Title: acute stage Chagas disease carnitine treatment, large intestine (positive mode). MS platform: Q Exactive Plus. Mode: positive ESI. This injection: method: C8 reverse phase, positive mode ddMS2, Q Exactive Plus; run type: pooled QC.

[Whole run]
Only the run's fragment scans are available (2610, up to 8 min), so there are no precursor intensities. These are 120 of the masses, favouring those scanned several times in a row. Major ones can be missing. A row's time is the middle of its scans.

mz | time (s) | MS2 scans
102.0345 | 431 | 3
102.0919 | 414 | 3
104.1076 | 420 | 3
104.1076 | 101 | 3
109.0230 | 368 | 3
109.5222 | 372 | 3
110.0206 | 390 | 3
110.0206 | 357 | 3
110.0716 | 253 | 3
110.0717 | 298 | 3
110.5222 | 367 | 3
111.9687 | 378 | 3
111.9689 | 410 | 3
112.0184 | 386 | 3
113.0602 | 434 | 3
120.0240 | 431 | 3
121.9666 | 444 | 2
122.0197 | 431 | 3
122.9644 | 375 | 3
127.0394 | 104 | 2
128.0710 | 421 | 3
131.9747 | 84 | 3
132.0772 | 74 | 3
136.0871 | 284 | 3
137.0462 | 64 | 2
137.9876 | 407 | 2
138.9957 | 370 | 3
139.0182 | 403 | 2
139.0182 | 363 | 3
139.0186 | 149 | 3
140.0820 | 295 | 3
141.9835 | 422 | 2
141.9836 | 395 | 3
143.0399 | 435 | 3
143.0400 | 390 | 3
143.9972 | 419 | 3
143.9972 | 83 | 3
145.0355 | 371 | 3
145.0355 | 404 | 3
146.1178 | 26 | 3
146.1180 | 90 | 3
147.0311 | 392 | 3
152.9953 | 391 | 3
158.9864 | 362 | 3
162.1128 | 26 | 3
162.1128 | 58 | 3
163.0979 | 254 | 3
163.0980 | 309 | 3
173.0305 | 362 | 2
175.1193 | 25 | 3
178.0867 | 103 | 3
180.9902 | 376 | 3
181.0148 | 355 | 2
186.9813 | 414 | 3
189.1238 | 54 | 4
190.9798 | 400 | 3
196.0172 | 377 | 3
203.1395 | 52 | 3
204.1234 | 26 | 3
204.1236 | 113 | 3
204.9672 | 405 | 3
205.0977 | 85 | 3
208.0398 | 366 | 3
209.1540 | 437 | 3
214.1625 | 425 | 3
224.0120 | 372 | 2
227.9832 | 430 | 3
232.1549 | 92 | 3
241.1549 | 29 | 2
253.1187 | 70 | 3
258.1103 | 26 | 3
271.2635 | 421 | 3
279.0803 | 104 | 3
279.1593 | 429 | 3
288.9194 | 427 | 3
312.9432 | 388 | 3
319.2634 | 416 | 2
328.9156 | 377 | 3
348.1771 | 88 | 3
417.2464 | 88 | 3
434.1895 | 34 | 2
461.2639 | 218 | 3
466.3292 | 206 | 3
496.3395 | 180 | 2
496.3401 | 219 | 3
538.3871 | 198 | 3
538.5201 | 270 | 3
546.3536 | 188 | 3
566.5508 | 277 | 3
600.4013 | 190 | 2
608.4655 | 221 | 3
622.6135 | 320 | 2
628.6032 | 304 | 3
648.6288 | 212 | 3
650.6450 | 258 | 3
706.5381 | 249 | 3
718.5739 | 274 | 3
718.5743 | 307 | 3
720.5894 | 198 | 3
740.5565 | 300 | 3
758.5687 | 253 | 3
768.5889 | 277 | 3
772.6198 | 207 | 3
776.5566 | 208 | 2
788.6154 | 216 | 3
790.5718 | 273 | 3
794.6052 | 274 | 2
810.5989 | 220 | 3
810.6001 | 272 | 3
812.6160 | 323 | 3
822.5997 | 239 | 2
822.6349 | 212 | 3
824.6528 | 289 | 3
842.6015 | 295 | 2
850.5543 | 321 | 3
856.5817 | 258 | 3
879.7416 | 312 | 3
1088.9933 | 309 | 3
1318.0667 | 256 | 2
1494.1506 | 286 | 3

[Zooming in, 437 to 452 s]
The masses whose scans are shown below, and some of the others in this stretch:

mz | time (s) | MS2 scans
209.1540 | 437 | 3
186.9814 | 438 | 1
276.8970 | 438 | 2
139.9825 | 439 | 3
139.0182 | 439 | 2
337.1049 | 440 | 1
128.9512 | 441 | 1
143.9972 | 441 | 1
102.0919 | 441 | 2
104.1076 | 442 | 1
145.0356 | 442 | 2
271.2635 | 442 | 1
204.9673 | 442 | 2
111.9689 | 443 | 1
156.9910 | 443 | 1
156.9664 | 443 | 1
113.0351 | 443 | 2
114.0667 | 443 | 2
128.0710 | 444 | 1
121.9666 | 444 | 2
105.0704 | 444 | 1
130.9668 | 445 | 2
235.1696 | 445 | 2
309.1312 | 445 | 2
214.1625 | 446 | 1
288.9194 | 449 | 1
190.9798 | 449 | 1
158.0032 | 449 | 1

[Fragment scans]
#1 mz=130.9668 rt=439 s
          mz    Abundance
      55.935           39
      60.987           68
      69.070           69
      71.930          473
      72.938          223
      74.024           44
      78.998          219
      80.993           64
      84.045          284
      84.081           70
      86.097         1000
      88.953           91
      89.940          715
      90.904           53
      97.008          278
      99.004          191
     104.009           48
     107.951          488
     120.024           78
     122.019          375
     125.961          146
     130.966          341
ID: Likely iron adduct ion: FeC2H5NO2+. Confidence 0.97.

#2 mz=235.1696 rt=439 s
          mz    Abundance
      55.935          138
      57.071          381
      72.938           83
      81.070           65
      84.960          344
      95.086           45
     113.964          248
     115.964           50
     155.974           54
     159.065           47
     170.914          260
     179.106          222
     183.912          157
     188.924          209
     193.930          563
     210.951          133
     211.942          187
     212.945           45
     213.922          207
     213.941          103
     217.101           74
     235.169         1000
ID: Losses from the precursor: C4H8 to 179.106. Likely formula C15H22O2 ([M+H]+, ion C15H23O2+). Some main peaks are unassigned, so the spectrum may be mixed.

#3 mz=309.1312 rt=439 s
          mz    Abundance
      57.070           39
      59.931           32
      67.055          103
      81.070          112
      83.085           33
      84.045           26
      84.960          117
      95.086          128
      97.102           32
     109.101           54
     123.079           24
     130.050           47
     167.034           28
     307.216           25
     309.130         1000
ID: Best ion formula, uncertain: C12H17N6O4+. Another ion of the same compound would help confirm this. Confidence 0.82.

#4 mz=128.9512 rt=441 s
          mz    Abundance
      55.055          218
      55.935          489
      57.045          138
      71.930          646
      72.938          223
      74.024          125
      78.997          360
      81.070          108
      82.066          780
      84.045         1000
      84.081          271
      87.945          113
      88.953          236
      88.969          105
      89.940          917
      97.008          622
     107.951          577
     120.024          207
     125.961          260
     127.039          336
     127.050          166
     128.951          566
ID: No confident formula. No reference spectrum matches.

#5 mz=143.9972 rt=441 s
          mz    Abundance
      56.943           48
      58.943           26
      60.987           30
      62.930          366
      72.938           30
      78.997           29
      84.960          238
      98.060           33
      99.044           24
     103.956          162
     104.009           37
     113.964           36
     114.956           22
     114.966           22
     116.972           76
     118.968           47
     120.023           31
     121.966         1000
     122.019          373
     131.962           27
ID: Likely inorganic or metal-containing ion. This scan alone may not settle the call. Confidence 0.78.

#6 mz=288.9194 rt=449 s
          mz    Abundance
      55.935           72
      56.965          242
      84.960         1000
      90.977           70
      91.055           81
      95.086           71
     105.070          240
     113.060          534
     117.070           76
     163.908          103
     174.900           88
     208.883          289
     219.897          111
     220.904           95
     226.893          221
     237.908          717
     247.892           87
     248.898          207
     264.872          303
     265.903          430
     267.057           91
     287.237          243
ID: Likely inorganic or metal-containing ion. Confidence 0.80.

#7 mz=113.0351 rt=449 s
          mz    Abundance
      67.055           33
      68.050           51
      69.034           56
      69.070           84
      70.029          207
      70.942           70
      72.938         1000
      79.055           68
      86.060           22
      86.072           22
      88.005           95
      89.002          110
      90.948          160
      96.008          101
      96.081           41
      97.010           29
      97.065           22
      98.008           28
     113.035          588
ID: Losses from the precursor: NH3 to 96.008, HNCO to 70.029. Ion formula C4H5N2O2+; adduct and structure open. This scan alone may not settle the call. Some main peaks are unassigned, so the spectrum may be mixed.

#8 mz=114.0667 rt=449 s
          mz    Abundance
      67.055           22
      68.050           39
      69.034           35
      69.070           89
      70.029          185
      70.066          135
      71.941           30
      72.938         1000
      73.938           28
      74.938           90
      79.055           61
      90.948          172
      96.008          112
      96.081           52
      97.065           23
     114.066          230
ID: Best ion formula, uncertain: C4H8N3O+.

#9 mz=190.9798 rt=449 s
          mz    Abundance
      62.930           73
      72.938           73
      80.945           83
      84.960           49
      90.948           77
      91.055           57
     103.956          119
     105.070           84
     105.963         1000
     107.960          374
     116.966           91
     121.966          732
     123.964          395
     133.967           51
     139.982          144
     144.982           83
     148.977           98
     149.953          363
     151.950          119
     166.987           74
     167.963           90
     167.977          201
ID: Likely inorganic or metal-containing ion. Confidence 0.80.

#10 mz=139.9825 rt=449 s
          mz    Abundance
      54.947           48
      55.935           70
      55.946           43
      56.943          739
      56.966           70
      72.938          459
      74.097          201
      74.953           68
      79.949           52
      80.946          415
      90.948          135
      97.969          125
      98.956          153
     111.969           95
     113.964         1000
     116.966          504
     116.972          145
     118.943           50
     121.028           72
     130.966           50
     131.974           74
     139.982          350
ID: Likely inorganic or metal-containing ion. Confidence 0.80.

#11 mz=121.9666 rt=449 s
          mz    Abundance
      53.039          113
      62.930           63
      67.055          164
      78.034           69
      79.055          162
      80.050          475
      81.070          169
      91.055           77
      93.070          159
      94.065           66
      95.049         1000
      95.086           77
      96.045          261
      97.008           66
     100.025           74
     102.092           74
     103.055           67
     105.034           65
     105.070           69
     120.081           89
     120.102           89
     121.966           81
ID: No confident formula. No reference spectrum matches.

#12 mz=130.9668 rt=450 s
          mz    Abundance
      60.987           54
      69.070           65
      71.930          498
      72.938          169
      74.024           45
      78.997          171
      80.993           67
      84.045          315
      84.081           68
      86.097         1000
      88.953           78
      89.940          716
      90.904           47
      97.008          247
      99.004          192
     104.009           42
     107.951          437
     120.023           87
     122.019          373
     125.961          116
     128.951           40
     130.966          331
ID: Likely iron adduct ion: FeC2H5NO2+. Confidence 0.97.

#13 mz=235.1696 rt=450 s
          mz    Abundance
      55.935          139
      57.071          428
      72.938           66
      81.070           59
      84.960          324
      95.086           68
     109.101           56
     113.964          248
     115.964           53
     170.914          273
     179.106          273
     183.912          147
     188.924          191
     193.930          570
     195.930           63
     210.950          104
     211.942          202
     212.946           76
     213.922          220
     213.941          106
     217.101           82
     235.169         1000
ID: Losses from the precursor: C4H8 to 179.106. Likely formula C15H22O2 ([M+H]+, ion C15H23O2+). Some main peaks are unassigned, so the spectrum may be mixed.

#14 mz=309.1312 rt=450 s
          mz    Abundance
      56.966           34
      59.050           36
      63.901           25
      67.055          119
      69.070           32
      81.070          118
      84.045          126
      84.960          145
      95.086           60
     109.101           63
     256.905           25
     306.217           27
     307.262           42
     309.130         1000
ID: Fragments with one fitting formula: 109.101 C8H13+, 95.086 C7H11+, 84.045 C4H6NO+, 81.070 C6H9+, 67.055 C5H7+. No confident formula. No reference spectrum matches.

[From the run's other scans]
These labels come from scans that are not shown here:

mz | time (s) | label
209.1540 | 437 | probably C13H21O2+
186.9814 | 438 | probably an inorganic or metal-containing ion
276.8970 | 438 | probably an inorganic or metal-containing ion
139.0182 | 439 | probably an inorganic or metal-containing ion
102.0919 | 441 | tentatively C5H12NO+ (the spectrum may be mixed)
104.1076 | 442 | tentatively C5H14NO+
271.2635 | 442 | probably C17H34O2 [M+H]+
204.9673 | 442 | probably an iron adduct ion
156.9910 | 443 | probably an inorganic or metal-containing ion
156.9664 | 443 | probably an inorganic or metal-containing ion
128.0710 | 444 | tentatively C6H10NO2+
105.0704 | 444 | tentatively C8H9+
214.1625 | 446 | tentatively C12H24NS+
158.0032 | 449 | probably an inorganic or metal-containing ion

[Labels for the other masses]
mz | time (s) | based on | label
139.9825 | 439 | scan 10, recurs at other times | probably an inorganic or metal-containing ion (perhaps background, or a peak's tail)
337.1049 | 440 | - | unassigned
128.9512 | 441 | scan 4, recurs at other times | unassigned (perhaps background, or a peak's tail)
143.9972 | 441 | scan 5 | probably an inorganic or metal-containing ion
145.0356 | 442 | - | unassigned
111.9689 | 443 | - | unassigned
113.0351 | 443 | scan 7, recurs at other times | probably C4H5N2O2+ (the spectrum may be mixed) (perhaps background, or a peak's tail)
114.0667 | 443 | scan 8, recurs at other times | tentatively C4H8N3O+ (perhaps background, or a peak's tail)
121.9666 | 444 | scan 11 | unassigned
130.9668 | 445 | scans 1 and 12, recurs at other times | probably an iron adduct ion (perhaps background, or a peak's tail)
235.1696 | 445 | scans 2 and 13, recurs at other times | probably C15H22O2 [M+H]+ (the spectrum may be mixed) (perhaps background, or a peak's tail)
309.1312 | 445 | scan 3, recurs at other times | tentatively C12H17N6O4+ (perhaps background, or a peak's tail)
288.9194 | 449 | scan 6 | probably an inorganic or metal-containing ion
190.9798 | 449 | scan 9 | probably an inorganic or metal-containing ion